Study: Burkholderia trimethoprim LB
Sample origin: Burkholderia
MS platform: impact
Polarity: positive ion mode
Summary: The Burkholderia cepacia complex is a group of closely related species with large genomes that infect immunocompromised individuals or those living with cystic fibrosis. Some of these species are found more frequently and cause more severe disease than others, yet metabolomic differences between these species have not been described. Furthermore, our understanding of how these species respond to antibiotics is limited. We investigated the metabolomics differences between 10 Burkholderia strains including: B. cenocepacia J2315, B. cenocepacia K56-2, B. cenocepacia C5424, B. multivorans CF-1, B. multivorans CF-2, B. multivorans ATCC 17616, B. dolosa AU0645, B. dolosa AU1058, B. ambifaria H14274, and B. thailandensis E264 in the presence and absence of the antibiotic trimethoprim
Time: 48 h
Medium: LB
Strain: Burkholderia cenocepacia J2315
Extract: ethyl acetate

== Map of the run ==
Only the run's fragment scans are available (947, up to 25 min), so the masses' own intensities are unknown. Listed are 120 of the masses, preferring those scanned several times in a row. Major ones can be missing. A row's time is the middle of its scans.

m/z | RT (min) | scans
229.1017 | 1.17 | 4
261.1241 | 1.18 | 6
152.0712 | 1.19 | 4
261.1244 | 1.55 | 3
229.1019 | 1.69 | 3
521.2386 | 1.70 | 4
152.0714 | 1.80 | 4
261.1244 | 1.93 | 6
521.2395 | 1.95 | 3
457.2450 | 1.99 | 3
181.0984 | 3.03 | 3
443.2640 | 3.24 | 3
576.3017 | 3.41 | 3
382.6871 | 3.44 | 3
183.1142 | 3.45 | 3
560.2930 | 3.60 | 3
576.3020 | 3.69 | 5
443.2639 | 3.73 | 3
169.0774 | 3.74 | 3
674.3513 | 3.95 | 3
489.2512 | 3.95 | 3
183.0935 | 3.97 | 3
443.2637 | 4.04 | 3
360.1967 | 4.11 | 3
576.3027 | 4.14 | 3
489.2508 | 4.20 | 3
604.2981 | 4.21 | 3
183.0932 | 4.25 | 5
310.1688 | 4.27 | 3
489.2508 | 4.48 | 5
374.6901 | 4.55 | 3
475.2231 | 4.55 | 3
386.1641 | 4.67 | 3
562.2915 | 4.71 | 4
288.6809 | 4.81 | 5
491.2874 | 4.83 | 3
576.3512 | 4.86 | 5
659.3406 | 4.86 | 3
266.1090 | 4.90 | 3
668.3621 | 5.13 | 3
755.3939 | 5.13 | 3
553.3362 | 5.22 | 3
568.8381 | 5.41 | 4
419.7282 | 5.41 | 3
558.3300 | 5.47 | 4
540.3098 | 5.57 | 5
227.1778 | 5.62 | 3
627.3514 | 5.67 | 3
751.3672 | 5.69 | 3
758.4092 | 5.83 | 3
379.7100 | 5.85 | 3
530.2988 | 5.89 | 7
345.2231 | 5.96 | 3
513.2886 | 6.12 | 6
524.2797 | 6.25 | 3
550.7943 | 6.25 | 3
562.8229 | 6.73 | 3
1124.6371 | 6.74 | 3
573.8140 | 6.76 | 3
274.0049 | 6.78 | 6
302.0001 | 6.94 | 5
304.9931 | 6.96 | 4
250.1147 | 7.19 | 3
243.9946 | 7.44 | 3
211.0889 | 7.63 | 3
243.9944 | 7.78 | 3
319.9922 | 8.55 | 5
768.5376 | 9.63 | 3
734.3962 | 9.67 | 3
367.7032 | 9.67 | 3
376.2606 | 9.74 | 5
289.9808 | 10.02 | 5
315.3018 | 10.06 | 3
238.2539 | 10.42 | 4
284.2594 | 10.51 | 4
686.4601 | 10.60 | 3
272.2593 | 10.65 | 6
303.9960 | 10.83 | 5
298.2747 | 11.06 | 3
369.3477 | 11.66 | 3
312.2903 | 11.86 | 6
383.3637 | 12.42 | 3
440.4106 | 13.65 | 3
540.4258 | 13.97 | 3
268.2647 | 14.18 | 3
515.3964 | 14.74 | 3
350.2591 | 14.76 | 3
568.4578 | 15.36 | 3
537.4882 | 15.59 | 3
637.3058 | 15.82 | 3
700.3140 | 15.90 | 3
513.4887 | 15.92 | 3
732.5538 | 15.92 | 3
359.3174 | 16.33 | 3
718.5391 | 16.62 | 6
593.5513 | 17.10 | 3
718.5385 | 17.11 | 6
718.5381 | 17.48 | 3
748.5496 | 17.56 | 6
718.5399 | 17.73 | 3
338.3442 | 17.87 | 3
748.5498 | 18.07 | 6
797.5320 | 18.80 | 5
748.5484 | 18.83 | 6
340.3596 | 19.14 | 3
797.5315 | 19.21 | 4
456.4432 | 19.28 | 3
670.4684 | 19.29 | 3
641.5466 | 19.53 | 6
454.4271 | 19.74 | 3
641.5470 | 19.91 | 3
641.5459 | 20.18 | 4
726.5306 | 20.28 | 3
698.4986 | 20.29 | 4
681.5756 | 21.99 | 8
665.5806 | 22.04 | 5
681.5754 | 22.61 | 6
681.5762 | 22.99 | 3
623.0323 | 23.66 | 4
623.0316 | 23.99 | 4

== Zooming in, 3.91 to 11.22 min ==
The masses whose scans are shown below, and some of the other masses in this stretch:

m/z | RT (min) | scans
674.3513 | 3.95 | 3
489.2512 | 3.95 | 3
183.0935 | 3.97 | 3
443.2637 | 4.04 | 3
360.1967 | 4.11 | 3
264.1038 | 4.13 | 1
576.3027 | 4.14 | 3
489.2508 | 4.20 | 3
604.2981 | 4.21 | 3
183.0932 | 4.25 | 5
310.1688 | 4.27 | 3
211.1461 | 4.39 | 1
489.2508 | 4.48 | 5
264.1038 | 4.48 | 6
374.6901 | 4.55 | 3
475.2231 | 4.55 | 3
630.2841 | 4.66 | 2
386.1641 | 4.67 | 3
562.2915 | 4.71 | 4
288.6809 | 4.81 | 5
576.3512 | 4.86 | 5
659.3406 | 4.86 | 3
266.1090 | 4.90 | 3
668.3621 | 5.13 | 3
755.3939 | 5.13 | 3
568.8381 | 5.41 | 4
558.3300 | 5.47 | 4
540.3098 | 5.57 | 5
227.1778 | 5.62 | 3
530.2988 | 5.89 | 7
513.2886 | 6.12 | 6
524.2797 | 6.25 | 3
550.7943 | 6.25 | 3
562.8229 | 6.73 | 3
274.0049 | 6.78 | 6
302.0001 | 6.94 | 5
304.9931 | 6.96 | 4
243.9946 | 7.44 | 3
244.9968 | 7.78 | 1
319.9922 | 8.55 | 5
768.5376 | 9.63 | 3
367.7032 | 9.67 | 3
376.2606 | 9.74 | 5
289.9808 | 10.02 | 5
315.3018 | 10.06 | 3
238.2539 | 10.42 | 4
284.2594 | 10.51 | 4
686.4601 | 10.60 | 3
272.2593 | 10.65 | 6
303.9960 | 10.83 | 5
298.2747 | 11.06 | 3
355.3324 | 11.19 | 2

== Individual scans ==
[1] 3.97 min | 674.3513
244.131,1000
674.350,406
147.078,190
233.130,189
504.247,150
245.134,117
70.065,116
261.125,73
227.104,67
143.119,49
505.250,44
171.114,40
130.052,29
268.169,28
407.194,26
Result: [M+H]+ of C32H47N7O9; a weak lead is CC(N)C(=O)NC(C(=O)N1CCCC1C(=O)NC(Cc1ccc(O)cc1)C(=O)N1CCCC1C(=O)NC(CCC(N)=O)C(=O)O)C(C)C or something close to it.
Peaks: 70.065 C4H8N+ | 143.119 C7H15N2O+ | 147.078 C5H11N2O3+ | 171.114 C8H15N2O2+ | 233.130 C13H17N2O2+ | 261.125 C14H17N2O3+ | 674.350 precursor

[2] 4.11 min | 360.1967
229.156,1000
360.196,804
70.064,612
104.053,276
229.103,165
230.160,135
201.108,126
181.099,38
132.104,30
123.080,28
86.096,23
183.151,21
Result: Likely formula C16H29N3O4S ([M+H]+, ion C16H30N3O4S+).
Peaks: 70.064 C4H8N+ | 104.053 C4H10NS+ | 201.108 C9H17N2OS+ (C7H13NO3 lost) | 229.103 C10H17N2O2S+ (C6H13NO2 lost) | 229.156 C11H21N2O3+ (C5H9NOS lost) | 360.196 precursor
Chance of each structure for C16H29N3O4S [M+H]+: Met-Pro-Leu, CSCCC(N)C(=O)N1CCCC1C(=O)NC(CC(C)C)C(=O)O: 0.20 | Met-Pro-Ile, CCC(C)C(NC(=O)C1CCCN1C(=O)C(N)CCSC)C(=O)O: 0.17 | not listed: 0.63

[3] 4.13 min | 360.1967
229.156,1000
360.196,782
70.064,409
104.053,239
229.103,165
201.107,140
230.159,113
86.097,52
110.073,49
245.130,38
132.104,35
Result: Likely formula C16H29N3O4S ([M+H]+, ion C16H30N3O4S+).
Peaks: 70.064 C4H8N+ | 86.097 C5H12N+ | 104.053 C4H10NS+ | 110.073 C5H8N3+ | 201.107 C9H17N2OS+ (C7H13NO3 lost) | 229.103 C10H17N2O2S+ (C6H13NO2 lost) | 229.156 C11H21N2O3+ (C5H9NOS lost) | 360.196 precursor
Chance of each structure for C16H29N3O4S [M+H]+: Met-Pro-Leu, CSCCC(N)C(=O)N1CCCC1C(=O)NC(CC(C)C)C(=O)O: 0.20 | Met-Pro-Ile, CCC(C)C(NC(=O)C1CCCN1C(=O)C(N)CCSC)C(=O)O: 0.17 | not listed: 0.63

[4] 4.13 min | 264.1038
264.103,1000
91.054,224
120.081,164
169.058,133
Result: The ion is C17H14NO2+. This scan alone may not settle the call.

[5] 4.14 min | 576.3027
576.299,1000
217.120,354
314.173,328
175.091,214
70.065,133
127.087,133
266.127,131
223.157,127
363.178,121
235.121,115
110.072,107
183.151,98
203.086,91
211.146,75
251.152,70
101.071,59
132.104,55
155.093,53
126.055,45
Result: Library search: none. Formula: undetermined. Low-mass fragments fit 132.104 C6H14NO2+, 101.071 C4H9N2O+, 70.065 C4H8N+.

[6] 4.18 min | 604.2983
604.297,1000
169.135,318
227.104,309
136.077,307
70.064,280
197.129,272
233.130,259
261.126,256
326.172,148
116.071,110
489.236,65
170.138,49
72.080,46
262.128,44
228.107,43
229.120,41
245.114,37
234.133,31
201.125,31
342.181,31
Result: Likely beta-casochemotide-1, CC(C)C(NC(=O)C1CCCN1C(=O)C(N)Cc1ccc(O)cc1)C(=O)NC(CCC(=O)O)C(=O)N1CCCC1C(=O)O or a close isomer (C29H41N5O9, [M+H]+). Class: Polypeptides.
Peaks: 70.064 C4H8N+ | 116.071 C5H10NO2+ | 136.077 C8H10NO+ | 169.135 C9H17N2O+ | 197.129 C10H17N2O2+ | 201.125 C9H17N2O3+ | 227.104 C10H15N2O4+ | 229.120 C10H17N2O4+ | 233.130 C13H17N2O2+ | 245.114 C10H17N2O5+ | 261.126 C14H17N2O3+ | 326.172 C15H24N3O5+ | 489.236 C24H33N4O7+ (C5H9NO2 lost) | 604.297 precursor

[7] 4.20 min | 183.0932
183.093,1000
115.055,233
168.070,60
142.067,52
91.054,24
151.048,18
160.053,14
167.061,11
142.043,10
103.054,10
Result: [M+H]+ of C12H10N2, probably Harman, Cc1nccc2c1[nH]c1ccccc12.
Peaks: 91.054 C7H7+ (C5H4N2 lost) | 103.054 C8H7+ (C4H4N2 lost) | 115.055 C9H7+ (C3H4N2 lost) | 142.067 C10H8N+ (C2H3N lost) | 167.061 C11H7N2+ (CH4 lost) | 168.070 C11H8N2+• | 183.093 precursor
Chance of each structure for C12H10N2 [M+H]+: Harman, Cc1nccc2c1[nH]c1ccccc12: 0.90 | not listed: 0.10

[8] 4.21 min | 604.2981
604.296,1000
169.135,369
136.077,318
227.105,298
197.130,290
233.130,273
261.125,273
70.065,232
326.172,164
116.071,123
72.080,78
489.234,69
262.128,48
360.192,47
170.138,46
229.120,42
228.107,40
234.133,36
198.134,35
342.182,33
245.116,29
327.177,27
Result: Likely beta-casochemotide-1, CC(C)C(NC(=O)C1CCCN1C(=O)C(N)Cc1ccc(O)cc1)C(=O)NC(CCC(=O)O)C(=O)N1CCCC1C(=O)O or a close isomer (C29H41N5O9, [M+H]+).
Peaks: 70.065 C4H8N+ | 72.080 C4H10N+ | 116.071 C5H10NO2+ | 136.077 C8H10NO+ | 169.135 C9H17N2O+ | 197.130 C10H17N2O2+ | 227.105 C10H15N2O4+ | 229.120 C10H17N2O4+ | 233.130 C13H17N2O2+ | 245.116 C10H17N2O5+ | 261.125 C14H17N2O3+ | 326.172 C15H24N3O5+ | 489.234 C24H33N4O7+ (C5H9NO2 lost) | 604.296 precursor

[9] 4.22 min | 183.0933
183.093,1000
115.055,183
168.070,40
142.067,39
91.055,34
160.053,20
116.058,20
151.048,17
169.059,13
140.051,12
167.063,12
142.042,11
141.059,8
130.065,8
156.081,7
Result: [M+H]+ of C12H10N2, probably Harman, Cc1nccc2c1[nH]c1ccccc12.
Peaks: 91.055 C7H7+ (C5H4N2 lost) | 115.055 C9H7+ (C3H4N2 lost) | 130.065 C9H8N+ (C3H3N lost) | 142.067 C10H8N+ (C2H3N lost) | 156.081 C11H10N+ (HCN lost) | 168.070 C11H8N2+• | 183.093 precursor
Chance of each structure for C12H10N2 [M+H]+: Harman, Cc1nccc2c1[nH]c1ccccc12: 0.90 | not listed: 0.10

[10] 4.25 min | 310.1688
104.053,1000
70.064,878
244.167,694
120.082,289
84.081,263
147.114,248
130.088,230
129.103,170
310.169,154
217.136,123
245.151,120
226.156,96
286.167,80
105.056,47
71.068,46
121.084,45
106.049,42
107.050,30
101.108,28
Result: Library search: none. Formula: undetermined. Low-mass fragments fit 130.088 C6H12NO2+, 120.082 C8H10N+, 84.081 C5H10N+, 70.064 C4H8N+.

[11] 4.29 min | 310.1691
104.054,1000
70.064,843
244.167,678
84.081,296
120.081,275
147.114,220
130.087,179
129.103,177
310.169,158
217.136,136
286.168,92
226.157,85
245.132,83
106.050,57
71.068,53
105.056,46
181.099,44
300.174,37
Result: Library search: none. Formula: undetermined. Low-mass fragments fit 120.081 C8H10N+, 106.050 C3H8NO3+, 84.081 C5H10N+, 70.064 C4H8N+.

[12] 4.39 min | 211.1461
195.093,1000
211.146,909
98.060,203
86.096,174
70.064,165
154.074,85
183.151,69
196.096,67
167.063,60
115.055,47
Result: The ion is C11H19N2O2+.

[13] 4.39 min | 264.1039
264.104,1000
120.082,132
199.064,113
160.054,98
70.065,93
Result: Best ion formula, uncertain: C17H14NO2+. This scan alone may not settle the call.

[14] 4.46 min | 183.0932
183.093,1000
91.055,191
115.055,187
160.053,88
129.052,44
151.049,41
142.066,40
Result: [M+H]+ of C12H10N2; a weak lead is Harman, Cc1nccc2c1[nH]c1ccccc12 or something close to it.
Peaks: 91.055 C7H7+ (C5H4N2 lost) | 115.055 C9H7+ (C3H4N2 lost) | 142.066 C10H8N+ (C2H3N lost) | 183.093 precursor
Chance of each structure for C12H10N2 [M+H]+: Harman, Cc1nccc2c1[nH]c1ccccc12: 0.36 | not listed: 0.64

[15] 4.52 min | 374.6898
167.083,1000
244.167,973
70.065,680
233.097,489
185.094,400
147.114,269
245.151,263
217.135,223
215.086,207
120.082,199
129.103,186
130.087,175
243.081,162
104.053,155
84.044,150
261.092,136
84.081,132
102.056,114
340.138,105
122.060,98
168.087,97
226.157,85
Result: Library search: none. Formula: undetermined. Low-mass fragments fit 120.082 C8H10N+, 102.056 C4H8NO2+, 84.081 C5H10N+, 84.044 C4H6NO+, 70.065 C4H8N+.

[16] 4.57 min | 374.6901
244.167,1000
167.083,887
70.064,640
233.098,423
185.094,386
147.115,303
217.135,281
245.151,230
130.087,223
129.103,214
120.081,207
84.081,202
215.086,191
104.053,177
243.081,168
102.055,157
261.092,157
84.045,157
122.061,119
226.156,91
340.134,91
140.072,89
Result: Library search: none. Formula: undetermined. Low-mass fragments fit 140.072 C7H10NO2+, 122.061 C7H8NO+, 120.081 C8H10N+, 102.055 C4H8NO2+, 84.081 C5H10N+, 84.045 C4H6NO+, 70.064 C4H8N+.

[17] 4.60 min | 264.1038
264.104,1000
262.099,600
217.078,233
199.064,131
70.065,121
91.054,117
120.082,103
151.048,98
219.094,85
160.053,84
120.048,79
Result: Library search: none. Formula: undetermined. Low-mass fragments fit 91.054 C7H7+, 70.065 C4H8N+.

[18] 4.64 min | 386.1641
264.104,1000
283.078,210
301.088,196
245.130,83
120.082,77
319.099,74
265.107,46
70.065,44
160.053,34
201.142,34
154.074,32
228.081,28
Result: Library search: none. Tentative formulas, best first: C21H25ClN3O2+ 0.15. Low-mass fragments fit 120.082 C8H10N+.

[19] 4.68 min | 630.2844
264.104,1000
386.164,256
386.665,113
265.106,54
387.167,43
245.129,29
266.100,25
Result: Best ion formula, uncertain: C25H45N5NaO10S+. Another ion of the same compound would help confirm this.

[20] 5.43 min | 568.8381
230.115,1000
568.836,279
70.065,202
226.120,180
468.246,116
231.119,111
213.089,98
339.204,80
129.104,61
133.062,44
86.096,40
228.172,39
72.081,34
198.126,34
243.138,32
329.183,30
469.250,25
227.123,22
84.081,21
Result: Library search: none. Formula: undetermined. Low-mass fragments fit 129.104 C6H13N2O+, 70.065 C4H8N+.

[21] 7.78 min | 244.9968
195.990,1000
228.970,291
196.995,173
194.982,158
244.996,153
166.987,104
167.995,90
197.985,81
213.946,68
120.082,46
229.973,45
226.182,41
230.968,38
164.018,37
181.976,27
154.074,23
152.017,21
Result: Likely formula C9H9NOS3 ([M+H]+, ion C9H10NOS3+). Class: Benzothiazoles. What was isolated is the M+1 isotope of that ion.

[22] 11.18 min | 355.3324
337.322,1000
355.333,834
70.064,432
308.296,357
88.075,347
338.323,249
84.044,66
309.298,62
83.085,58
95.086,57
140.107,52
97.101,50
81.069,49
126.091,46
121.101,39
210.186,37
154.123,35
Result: Likely formula C21H42N2O2 ([M+H]+, ion C21H43N2O2+).
Peaks: 84.044 C4H6NO+ | 88.075 C4H10NO+ | 95.086 C7H11+ | 97.101 C7H13+ | 126.091 C7H12NO+ | 140.107 C8H14NO+ | 308.296 C20H38NO+ (CH5NO lost) | 337.322 C21H41N2O+ (H2O lost) | 355.333 precursor

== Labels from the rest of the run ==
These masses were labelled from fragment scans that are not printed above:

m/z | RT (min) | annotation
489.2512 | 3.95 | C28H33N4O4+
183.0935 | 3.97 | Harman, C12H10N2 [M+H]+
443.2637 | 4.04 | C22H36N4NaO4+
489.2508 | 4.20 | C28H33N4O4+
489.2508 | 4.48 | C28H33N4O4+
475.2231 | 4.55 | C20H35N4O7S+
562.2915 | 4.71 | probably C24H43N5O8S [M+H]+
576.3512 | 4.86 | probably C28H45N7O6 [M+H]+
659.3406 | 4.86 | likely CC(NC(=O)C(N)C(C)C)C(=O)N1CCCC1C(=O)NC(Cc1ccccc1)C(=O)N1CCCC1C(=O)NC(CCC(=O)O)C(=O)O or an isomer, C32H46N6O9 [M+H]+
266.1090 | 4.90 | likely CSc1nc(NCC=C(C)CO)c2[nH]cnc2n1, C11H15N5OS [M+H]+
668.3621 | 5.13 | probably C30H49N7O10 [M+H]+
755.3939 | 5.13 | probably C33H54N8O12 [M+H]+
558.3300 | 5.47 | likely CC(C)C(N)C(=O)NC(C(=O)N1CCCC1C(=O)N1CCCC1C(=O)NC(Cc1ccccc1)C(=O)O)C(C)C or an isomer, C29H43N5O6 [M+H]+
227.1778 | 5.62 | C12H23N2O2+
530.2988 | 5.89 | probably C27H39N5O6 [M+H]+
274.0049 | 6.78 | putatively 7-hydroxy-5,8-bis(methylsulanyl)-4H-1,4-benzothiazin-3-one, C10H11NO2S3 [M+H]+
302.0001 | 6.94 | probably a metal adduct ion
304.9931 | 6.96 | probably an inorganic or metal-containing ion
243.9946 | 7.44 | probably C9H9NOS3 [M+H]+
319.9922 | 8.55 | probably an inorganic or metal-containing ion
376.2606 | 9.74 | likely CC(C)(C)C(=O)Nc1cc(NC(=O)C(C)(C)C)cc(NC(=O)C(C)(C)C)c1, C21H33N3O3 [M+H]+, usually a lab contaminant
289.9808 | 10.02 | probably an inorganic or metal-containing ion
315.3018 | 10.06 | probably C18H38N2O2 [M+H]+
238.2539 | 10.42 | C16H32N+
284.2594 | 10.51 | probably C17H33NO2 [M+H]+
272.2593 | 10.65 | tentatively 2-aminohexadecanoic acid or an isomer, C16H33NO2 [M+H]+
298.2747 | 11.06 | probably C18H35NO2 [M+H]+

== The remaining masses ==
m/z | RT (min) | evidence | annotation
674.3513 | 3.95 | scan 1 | tentatively CC(N)C(=O)NC(C(=O)N1CCCC1C(=O)NC(Cc1ccc(O)cc1)C(=O)N1CCCC1C(=O)NC(CCC(N)=O)C(=O)O)C(C)C or an isomer, C32H47N7O9 [M+H]+
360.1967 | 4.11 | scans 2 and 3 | probably C16H29N3O4S [M+H]+
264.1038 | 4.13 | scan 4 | probably C17H14NO2+
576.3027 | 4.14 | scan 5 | unassigned
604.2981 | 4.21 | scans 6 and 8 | likely beta-casochemotide-1 or an isomer, C29H41N5O9 [M+H]+
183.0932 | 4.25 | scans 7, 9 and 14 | likely Harman, C12H10N2 [M+H]+
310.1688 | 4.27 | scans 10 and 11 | unassigned
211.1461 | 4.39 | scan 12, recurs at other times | probably C11H19N2O2+ (perhaps background, or a peak's tail)
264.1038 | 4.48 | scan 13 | tentatively C17H14NO2+
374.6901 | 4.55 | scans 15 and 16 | unassigned
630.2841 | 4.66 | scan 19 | tentatively C25H45N5NaO10S+
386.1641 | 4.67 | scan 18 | unassigned
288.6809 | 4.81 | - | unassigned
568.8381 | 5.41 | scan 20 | unassigned
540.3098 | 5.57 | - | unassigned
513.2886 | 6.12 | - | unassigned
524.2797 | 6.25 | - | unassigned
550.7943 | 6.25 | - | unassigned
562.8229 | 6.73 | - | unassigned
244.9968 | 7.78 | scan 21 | perhaps an isotope peak of C9H10NOS3+
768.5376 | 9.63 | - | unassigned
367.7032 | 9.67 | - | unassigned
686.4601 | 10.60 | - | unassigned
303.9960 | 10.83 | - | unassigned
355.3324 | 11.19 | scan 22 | probably C21H42N2O2 [M+H]+